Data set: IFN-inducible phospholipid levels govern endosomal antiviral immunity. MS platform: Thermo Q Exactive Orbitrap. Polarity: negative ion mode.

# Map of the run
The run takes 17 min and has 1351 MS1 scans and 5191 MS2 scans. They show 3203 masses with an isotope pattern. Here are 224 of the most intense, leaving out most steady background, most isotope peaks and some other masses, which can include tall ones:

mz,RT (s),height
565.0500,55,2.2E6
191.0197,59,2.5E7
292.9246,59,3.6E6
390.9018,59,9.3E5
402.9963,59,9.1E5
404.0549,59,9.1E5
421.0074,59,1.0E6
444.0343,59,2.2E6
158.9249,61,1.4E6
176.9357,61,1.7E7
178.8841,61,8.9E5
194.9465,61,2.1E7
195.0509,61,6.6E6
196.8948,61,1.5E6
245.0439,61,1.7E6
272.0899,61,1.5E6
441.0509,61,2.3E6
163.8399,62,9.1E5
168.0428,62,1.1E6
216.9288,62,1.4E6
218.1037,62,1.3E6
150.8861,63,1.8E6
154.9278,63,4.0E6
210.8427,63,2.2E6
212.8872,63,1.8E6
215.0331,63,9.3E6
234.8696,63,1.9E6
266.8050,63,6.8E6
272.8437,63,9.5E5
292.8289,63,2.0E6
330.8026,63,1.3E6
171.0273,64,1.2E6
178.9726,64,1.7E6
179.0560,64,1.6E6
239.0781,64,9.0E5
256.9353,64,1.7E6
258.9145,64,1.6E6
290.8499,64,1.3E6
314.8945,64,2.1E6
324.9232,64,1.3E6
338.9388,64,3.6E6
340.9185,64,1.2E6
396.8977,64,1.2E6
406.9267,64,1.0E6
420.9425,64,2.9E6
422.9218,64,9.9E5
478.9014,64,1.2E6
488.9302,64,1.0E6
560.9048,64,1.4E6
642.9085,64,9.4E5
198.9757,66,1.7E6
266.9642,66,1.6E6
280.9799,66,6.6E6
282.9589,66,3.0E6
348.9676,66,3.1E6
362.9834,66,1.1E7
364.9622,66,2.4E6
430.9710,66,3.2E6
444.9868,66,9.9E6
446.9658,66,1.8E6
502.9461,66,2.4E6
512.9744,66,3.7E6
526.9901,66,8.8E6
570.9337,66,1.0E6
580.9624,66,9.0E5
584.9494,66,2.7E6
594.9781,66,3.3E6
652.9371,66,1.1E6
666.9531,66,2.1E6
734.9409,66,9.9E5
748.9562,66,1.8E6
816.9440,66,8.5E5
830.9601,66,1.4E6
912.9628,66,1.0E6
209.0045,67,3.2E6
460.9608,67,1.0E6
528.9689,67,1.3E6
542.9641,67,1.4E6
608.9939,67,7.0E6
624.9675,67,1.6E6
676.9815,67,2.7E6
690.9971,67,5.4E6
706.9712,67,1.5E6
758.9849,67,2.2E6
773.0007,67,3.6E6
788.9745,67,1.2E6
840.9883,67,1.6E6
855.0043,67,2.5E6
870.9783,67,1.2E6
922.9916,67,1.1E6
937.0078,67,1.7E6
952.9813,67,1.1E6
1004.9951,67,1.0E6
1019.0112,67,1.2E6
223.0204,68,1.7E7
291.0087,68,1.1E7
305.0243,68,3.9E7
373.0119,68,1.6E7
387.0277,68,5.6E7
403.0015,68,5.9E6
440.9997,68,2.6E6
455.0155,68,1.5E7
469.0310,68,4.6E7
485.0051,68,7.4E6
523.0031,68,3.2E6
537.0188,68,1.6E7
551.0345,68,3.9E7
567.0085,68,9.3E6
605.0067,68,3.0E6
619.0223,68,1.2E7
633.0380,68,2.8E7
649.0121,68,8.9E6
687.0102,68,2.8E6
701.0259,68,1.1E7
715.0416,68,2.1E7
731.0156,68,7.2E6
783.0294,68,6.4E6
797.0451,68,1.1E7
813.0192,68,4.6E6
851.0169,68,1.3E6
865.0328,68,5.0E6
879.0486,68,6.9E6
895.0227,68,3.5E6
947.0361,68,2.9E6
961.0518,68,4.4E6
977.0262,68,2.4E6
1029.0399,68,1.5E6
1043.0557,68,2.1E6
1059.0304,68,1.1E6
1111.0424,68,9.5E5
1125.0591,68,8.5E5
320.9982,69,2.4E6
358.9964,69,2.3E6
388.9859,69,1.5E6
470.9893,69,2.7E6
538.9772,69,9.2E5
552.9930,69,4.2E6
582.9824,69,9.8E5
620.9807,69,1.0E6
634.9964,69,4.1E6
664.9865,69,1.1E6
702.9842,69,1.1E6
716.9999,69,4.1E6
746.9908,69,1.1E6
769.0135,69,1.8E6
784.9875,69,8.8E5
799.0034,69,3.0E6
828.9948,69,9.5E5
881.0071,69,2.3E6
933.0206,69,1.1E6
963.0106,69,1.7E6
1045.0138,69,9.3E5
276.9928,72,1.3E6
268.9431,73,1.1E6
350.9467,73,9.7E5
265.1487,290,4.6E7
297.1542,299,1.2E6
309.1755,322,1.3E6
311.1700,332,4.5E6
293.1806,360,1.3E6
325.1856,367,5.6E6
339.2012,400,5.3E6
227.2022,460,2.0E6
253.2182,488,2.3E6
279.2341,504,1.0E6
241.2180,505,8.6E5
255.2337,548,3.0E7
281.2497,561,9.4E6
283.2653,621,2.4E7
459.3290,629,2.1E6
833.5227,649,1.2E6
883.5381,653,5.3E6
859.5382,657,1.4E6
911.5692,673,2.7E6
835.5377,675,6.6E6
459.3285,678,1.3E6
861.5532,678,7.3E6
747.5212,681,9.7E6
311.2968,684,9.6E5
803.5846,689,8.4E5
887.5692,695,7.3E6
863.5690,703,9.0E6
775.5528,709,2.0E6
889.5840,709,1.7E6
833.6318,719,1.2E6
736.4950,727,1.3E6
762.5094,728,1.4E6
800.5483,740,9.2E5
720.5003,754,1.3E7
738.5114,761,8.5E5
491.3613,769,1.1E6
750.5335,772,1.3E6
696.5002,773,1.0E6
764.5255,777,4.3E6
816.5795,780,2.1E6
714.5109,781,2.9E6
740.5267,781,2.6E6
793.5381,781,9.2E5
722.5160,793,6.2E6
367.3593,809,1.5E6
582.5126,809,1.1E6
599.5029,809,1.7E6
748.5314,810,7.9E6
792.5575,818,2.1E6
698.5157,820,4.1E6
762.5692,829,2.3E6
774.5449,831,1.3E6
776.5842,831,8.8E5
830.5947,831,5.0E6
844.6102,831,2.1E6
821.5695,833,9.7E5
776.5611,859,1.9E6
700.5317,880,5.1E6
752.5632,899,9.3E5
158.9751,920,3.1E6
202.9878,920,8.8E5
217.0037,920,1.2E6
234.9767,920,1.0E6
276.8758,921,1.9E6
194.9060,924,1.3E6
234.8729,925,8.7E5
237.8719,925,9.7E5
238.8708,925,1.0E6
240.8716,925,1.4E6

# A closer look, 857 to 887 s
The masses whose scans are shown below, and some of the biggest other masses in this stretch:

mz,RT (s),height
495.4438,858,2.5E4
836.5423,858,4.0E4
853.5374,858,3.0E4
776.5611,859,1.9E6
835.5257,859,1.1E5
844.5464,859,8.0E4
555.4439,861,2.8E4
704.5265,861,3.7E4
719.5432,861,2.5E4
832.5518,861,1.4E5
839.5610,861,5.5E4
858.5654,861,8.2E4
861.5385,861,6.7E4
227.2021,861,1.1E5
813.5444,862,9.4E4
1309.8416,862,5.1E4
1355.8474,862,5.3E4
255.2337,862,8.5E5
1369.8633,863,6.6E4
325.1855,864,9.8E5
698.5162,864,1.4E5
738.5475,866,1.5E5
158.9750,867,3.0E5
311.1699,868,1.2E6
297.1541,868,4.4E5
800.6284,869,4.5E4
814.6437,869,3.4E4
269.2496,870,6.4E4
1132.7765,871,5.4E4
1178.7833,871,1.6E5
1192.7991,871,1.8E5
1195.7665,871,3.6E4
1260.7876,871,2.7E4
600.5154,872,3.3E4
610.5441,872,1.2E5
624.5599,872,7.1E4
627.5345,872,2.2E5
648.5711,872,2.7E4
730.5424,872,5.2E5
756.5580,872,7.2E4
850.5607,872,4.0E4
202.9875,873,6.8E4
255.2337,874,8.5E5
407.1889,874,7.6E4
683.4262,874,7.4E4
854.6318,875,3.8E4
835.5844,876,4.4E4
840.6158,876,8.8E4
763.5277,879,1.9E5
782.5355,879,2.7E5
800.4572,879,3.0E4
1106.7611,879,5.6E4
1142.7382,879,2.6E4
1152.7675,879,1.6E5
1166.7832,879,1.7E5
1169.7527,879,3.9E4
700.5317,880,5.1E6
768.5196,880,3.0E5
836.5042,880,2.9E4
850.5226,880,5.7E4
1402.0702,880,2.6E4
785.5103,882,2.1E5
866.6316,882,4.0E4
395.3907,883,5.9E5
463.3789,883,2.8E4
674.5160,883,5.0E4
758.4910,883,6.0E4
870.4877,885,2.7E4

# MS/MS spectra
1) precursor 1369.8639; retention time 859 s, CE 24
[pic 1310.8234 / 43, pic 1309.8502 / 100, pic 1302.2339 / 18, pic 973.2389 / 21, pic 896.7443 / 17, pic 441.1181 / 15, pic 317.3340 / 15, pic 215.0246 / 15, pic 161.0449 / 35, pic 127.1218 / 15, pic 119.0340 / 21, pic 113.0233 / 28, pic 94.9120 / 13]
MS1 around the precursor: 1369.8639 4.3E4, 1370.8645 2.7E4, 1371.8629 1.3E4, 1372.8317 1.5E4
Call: Ion formula probably C68H125N2O25-. Another ion of the same compound would help confirm this. Estimated probability 0.65.
Peaks:
  161.0449 = C6H9O5-
  896.7443 = C49H102NO12-
  1309.8502 = C67H123NO23-•
  1310.8234 = C66H120NO24- (loss of C2H5NO)

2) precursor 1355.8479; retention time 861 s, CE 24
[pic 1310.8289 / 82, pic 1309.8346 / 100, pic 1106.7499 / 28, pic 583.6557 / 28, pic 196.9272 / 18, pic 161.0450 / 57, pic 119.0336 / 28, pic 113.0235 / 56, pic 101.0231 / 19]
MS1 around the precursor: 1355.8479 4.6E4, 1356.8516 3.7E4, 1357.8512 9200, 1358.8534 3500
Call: Comes out with scan 1, and the two masses fit one molecule, C66H122N2O23, as [M+CH3COO]- there and [M+HCOO]- here. So this ion is probably C67H123N2O25-.

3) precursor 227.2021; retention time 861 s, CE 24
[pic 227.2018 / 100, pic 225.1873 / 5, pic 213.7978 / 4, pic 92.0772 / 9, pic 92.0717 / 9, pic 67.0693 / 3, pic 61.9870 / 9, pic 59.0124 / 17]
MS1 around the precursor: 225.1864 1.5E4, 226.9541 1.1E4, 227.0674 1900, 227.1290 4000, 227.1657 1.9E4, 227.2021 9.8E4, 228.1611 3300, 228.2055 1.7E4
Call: Ion formula probably C14H27O2-. Possibly formed in the source.

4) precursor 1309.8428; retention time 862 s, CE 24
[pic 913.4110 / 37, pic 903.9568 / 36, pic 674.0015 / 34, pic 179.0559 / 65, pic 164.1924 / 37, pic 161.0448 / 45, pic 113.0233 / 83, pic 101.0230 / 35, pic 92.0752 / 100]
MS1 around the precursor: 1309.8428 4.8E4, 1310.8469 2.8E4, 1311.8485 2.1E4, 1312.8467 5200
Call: Elutes with scan 1, and the two masses fit one molecule, C66H122N2O23, as [M+CH3COO]- there and [M-H]- here. So this ion is probably C66H121N2O23-.

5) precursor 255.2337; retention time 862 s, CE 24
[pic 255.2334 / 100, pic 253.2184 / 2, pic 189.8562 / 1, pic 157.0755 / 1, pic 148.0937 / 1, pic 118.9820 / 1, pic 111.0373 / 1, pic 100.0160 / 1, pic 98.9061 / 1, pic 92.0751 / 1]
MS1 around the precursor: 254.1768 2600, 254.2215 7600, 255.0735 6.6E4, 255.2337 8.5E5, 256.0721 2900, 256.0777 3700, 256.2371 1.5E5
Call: Ion formula probably C16H31O2-. This scan alone may not settle the call.

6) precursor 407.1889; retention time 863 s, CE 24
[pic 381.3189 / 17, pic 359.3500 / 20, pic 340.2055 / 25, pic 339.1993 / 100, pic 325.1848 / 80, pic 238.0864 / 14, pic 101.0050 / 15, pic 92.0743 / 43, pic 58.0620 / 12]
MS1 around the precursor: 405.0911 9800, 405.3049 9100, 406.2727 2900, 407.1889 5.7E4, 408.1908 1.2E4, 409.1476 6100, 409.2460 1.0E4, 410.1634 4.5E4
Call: Ion formula probably C20H32NaO5S-. Another ion of the same compound would help confirm this.

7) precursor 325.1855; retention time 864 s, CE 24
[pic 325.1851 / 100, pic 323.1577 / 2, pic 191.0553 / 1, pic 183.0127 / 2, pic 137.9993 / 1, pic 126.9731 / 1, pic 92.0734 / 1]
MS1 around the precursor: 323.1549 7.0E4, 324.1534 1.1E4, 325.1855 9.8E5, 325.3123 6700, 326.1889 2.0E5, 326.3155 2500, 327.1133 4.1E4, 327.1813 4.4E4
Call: Ion C18H29O3S-, likely [M-H]- of C18H30O3S; structure open.

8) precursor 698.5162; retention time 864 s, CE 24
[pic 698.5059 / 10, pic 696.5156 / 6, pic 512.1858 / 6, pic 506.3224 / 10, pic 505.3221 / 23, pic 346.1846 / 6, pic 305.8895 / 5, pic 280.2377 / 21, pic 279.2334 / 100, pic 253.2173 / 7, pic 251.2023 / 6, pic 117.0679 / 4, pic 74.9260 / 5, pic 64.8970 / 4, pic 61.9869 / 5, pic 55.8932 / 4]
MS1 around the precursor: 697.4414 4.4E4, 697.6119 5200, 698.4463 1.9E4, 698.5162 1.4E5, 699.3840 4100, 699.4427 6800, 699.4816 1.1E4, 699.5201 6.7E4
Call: Ion formula probably C39H73NO7P-. Another ion of the same compound would help confirm this. Estimated probability 0.76.
Peaks:
  251.2023 = C16H27O2-
  253.2173 = C16H29O2-
  279.2334 = C18H31O2-

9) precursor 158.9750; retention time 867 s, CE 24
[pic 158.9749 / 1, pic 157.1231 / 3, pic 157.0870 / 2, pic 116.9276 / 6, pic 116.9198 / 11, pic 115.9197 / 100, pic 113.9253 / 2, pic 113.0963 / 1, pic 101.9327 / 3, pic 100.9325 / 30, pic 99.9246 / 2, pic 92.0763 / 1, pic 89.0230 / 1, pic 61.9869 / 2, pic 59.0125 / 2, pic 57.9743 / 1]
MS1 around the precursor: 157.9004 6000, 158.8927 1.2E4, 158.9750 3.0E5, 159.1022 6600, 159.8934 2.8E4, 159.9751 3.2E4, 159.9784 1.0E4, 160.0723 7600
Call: Reads as inorganic or metal-containing ion. Estimated probability 0.80.

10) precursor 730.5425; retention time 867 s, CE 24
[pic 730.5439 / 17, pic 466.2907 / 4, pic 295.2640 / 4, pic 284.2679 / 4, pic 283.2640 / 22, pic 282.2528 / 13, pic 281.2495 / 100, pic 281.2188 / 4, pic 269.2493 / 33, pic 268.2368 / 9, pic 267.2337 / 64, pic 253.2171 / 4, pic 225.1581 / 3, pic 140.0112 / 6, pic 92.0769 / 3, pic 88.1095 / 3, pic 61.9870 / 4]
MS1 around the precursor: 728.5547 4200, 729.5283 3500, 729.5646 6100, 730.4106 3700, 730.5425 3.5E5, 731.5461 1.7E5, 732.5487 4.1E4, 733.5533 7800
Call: PE 35:1, C40H78NO8P, [M-H]-; phosphatidylethanolamine by its class-specific fragments.
Peaks:
  140.0112 = C2H7NO4P-
  267.2337 = C17H31O2-
  269.2493 = C17H33O2-
  281.2495 = C18H33O2-
  283.2640 = C18H35O2-
  295.2640 = C19H35O2-
  730.5439 = precursor

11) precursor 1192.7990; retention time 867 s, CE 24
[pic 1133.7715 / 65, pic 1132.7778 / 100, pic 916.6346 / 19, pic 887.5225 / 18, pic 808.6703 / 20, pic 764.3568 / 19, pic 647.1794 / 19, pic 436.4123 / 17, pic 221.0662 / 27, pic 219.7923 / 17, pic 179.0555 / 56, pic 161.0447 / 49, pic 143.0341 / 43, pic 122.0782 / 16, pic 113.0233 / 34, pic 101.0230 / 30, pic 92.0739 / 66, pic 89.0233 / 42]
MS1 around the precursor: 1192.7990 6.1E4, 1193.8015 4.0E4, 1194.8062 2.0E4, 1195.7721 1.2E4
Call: The ion is C62H114NO20-. This scan alone may not settle the call.

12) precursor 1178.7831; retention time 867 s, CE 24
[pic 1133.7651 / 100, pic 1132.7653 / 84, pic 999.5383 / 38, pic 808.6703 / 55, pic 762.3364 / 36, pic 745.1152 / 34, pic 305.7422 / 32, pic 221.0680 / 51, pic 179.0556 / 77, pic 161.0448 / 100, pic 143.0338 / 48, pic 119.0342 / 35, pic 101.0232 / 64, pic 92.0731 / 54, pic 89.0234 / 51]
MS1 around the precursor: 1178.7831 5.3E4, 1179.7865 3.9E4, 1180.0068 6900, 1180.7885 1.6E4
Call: Appears at about the same time as scan 11, and the two masses fit one molecule, C60H111NO18, as [M+CH3COO]- there and [M+HCOO]- here. The ion is then C61H112NO20-.

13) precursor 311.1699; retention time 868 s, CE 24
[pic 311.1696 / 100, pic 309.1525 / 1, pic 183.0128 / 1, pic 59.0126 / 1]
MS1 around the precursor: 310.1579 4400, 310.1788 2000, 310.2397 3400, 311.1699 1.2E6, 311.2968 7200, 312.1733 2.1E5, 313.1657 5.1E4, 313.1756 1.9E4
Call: Ion C17H27O3S-, likely [M-H]- of C17H28O3S; structure open. Estimated probability 0.82.
Peaks:
  183.0128 = C8H7O3S- (loss of C9H20)
  311.1696 = precursor

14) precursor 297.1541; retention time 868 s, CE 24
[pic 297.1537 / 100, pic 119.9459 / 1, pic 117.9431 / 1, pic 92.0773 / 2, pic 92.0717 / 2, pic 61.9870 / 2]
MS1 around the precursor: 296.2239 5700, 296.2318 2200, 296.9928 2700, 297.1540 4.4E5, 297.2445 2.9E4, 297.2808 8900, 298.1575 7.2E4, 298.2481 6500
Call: The ion is C16H25O3S-. This scan alone may not settle the call.

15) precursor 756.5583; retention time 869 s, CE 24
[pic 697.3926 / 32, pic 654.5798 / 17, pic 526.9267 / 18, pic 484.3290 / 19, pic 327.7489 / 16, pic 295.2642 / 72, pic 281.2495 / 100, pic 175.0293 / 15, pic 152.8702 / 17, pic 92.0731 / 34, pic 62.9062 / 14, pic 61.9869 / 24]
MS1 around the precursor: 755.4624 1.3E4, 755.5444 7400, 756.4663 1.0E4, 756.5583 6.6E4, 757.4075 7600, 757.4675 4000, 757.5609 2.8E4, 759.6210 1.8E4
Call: The ion is C42H79NO8P-.

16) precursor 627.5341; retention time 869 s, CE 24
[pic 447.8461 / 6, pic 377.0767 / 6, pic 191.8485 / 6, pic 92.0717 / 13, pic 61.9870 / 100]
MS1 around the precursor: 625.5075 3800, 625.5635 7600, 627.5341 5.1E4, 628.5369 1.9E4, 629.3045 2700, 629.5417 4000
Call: Reads as inorganic or metal-containing ion. Estimated probability 0.65.

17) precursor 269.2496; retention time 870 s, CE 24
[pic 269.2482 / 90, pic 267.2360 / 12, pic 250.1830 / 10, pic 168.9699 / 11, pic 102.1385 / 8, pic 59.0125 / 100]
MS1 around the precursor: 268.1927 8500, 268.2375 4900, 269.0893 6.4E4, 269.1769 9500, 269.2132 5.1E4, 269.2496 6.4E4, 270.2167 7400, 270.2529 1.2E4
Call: Ion formula probably C17H33O2-. Possibly formed in the source. The spectrum may be mixed.

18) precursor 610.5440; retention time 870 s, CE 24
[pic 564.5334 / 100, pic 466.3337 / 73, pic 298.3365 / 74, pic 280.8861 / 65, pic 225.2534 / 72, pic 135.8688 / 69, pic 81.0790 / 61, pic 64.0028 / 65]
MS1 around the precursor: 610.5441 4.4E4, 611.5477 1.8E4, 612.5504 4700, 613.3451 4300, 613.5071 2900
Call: Ion formula probably C37H72NO5-. Much of the strong signal is not assigned to this ion.

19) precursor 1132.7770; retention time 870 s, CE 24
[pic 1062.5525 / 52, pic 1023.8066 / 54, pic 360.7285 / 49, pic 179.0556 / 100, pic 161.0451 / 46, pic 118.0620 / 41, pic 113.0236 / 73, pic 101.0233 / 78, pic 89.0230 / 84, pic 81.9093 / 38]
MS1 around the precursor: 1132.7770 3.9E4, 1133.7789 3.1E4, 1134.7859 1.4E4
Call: Elutes with scan 11, and together they fit one molecule, C60H111NO18, as [M+CH3COO]- there and [M-H]- here. The ion is then C60H110NO18-.

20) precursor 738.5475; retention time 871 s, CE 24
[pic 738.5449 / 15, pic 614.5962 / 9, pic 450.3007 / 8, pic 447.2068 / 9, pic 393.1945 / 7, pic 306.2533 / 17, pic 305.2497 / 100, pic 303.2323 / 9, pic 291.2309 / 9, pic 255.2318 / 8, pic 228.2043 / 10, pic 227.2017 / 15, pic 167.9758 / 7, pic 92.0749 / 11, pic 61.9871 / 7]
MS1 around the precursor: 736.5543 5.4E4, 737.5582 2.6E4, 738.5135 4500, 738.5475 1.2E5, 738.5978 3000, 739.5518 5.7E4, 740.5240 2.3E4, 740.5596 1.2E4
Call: Ion C42H77NO7P-, likely [M-H]- of C42H78NO7P; structure open. Estimated probability 0.90. Likely class: Glycerophospholipids.
Peaks:
  227.2017 = C14H27O2-
  305.2497 = C20H33O2-
  450.3007 = C22H45NO6P-
  738.5449 = precursor

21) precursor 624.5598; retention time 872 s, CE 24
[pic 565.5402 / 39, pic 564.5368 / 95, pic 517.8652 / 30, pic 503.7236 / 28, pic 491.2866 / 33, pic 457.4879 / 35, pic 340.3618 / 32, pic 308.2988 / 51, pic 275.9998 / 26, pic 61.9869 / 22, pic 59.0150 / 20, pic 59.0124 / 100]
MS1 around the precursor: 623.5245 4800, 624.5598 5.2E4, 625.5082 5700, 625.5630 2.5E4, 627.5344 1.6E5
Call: The ion is C38H74NO5-.

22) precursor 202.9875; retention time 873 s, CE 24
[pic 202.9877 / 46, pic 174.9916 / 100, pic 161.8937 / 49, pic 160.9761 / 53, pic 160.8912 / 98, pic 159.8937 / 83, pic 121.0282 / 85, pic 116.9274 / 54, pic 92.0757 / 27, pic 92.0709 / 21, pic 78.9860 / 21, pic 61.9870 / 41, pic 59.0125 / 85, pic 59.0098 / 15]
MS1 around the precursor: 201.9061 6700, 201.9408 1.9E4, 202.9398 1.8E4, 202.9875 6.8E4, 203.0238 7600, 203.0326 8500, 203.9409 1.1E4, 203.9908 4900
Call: Reads as inorganic or metal-containing ion. This scan alone may not settle the call. Estimated probability 0.78.

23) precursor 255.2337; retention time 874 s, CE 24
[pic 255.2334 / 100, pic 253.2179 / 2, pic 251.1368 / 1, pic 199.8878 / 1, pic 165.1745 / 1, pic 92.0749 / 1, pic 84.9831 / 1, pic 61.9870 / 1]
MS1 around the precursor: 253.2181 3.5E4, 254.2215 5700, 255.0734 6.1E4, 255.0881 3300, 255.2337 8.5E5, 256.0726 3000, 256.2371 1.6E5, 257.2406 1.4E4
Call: Ion formula probably C16H31O2-. Possibly formed in the source.

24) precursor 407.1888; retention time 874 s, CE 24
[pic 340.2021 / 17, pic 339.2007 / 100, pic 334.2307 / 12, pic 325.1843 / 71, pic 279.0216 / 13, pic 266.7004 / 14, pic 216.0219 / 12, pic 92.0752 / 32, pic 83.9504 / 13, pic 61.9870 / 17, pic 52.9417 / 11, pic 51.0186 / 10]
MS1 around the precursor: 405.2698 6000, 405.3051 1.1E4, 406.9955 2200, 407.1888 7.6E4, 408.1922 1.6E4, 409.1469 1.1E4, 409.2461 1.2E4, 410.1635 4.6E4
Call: Ion formula probably C20H32NaO5S-. Another ion of the same compound would help confirm this. Estimated probability 0.65.
Peaks:
  325.1843 = C18H29O3S- (loss of C2H3NaO2)
  339.2007 = C19H31O3S- (loss of CHNaO2)

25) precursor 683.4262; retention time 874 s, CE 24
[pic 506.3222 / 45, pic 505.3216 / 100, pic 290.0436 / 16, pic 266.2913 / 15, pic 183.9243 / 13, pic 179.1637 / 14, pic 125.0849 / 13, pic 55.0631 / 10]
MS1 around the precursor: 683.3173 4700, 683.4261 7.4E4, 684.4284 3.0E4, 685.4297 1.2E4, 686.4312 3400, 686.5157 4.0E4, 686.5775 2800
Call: Candidate ion formulas, none certain: C34H59N4O10- 0.16.

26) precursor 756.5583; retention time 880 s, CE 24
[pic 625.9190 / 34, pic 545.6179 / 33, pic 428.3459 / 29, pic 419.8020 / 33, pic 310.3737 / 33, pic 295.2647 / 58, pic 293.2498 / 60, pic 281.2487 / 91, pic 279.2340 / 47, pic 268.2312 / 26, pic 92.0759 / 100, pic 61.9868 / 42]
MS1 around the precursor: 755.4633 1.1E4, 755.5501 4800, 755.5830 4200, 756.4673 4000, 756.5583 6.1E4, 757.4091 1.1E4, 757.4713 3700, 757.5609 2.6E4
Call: Ion formula probably C42H79NO8P-. Estimated probability 0.75. Likely class: Glycerophospholipids.
Peaks:
  279.2340 = C18H31O2-
  281.2487 = C18H33O2-
  293.2498 = C19H33O2-
  295.2647 = C19H35O2-

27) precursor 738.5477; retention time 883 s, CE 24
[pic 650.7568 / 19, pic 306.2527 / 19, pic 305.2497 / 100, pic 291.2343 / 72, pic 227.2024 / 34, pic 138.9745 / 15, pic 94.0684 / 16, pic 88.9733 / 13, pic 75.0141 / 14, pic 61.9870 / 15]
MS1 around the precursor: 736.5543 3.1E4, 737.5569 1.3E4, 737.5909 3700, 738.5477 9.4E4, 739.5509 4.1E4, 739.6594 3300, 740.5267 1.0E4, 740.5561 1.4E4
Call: Ion formula probably C42H77NO7P-. Estimated probability 0.71. Likely class: Glycerophospholipids.
Peaks:
  227.2024 = C14H27O2-
  291.2343 = C19H31O2-
  305.2497 = C20H33O2-

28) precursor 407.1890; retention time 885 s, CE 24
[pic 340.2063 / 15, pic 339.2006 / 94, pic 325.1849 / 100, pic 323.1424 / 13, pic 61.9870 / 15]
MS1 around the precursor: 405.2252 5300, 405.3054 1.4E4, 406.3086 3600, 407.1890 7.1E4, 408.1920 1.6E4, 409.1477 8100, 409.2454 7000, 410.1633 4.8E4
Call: Ion formula probably C20H32NaO5S-. Another ion of the same compound would help confirm this. Estimated probability 0.71.
Peaks:
  325.1849 = C18H29O3S- (loss of C2H3NaO2)
  339.2006 = C19H31O3S- (loss of CHNaO2)

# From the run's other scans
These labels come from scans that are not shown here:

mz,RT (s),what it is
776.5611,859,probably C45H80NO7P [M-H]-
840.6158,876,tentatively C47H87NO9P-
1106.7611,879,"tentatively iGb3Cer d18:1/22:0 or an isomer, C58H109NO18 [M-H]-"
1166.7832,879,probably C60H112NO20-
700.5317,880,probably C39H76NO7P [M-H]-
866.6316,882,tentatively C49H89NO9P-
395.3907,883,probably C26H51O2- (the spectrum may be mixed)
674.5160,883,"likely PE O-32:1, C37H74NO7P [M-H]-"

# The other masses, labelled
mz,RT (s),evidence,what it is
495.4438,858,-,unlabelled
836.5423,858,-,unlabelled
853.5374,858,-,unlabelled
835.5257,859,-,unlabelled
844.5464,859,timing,probably [M-H+HCOONa]- of the molecule that gives 776.5611 (C45H80NO7P)
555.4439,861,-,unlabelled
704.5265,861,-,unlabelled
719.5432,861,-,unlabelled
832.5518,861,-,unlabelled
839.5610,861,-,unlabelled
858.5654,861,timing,probably [M-H+CH3COONa]- of the molecule that gives 776.5611 (C45H80NO7P)
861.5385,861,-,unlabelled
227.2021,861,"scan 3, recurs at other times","tentatively C14H27O2- (perhaps background, or a peak's tail)"
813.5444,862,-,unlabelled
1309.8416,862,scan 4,probably C66H122N2O23 [M-H]-
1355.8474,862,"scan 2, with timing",probably [M+HCOO]- of the molecule that gives 1309.8416 (C66H122N2O23)
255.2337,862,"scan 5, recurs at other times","tentatively C16H31O2- (perhaps background, or a peak's tail)"
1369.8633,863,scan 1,tentatively C68H125N2O25-
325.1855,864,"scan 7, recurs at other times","probably C18H30O3S [M-H]- (perhaps background, or a peak's tail)"
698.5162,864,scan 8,tentatively C39H73NO7P-
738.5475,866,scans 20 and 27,probably C42H78NO7P [M-H]-
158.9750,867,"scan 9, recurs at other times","probably an inorganic or metal-containing ion (perhaps background, or a peak's tail)"
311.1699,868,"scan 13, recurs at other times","probably C17H28O3S [M-H]- (perhaps background, or a peak's tail)"
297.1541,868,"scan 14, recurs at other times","probably C16H25O3S- (perhaps background, or a peak's tail)"
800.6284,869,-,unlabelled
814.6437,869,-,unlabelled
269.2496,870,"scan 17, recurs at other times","tentatively C17H33O2- (the spectrum may be mixed) (perhaps background, or a peak's tail)"
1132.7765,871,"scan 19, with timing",probably [M-H]- of the molecule that gives 1192.7991 (C60H111NO18)
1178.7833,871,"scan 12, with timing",probably [M+HCOO]- of the molecule that gives 1192.7991 (C60H111NO18)
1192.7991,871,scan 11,"probably C62H114NO20-, which with 1132.7765 and 1178.7833 fits [M+CH3COO]- of C60H111NO18"
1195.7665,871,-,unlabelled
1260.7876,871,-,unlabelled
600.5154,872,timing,probably [M+Cl]- of the molecule that gives 610.5441 (tentatively C36H71NO3)
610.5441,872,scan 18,"tentatively C37H72NO5- (the spectrum may be mixed), which with 600.5154 and 627.5345 fits [M+HCOO]- of C36H71NO3"
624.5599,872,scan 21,probably C38H74NO5-
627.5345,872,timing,probably [M+NO3]- of the molecule that gives 610.5441 (tentatively C36H71NO3)
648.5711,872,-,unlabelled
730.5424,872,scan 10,"PE 35:1, C40H78NO8P [M-H]-"
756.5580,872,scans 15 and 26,probably C42H79NO8P-
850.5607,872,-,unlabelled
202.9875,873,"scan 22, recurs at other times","probably an inorganic or metal-containing ion (perhaps background, or a peak's tail)"
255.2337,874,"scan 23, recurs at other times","tentatively C16H31O2- (perhaps background, or a peak's tail)"
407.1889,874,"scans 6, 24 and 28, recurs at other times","tentatively C20H32NaO5S- (perhaps background, or a peak's tail)"
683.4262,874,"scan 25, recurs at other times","unlabelled (perhaps background, or a peak's tail)"
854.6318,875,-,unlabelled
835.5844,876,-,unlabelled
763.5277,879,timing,probably [M+NO3]- of the molecule that gives 700.5317 (C39H76NO7P)
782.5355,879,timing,probably [M-H+CH3COONa]- of the molecule that gives 700.5317 (C39H76NO7P)
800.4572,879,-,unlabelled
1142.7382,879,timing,probably [M+Cl]- of the molecule that gives 1106.7611 (tentatively iGb3Cer d18:1/22:0 or an isomer)
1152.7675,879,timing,probably [M+HCOO]- of the molecule that gives 1106.7611 (tentatively iGb3Cer d18:1/22:0 or an isomer)
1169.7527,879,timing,probably [M+NO3]- of the molecule that gives 1106.7611 (tentatively iGb3Cer d18:1/22:0 or an isomer)
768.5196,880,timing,probably [M-H+HCOONa]- of the molecule that gives 700.5317 (C39H76NO7P)
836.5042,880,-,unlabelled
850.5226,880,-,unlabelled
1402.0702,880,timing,probably [2M-H]- of the molecule that gives 700.5317 (C39H76NO7P)
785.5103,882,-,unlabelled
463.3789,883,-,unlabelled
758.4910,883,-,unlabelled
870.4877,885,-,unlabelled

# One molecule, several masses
- At 859 s, 3 masses probably come from one molecule, C45H80NO7P: 776.5611 [M-H]-, 844.5464 [M-H+HCOONa]- and 858.5654 [M-H+CH3COONa]-.
- At 862 s, 2 masses probably come from one molecule, C66H122N2O23: 1309.8416 [M-H]- and 1355.8474 [M+HCOO]-.
- At 871 s, 3 masses probably come from one molecule, C60H111NO18: 1192.7991 [M+CH3COO]-, 1132.7765 [M-H]- and 1178.7833 [M+HCOO]-.
- At 872 s, 3 masses probably come from one molecule, C36H71NO3: 610.5441 [M+HCOO]-, 600.5154 [M+Cl]- and 627.5345 [M+NO3]-.
- At 879 s, 4 masses probably come from one molecule, tentatively iGb3Cer d18:1/22:0 or an isomer (C58H109NO18): 1106.7611 [M-H]-, 1152.7675 [M+HCOO]-, 1142.7382 [M+Cl]- and 1169.7527 [M+NO3]-.
- At 880 s, 5 masses probably come from one molecule, C39H76NO7P: 700.5317 [M-H]-, 763.5277 [M+NO3]-, 768.5196 [M-H+HCOONa]-, 782.5355 [M-H+CH3COONa]- and 1402.0702 [2M-H]-.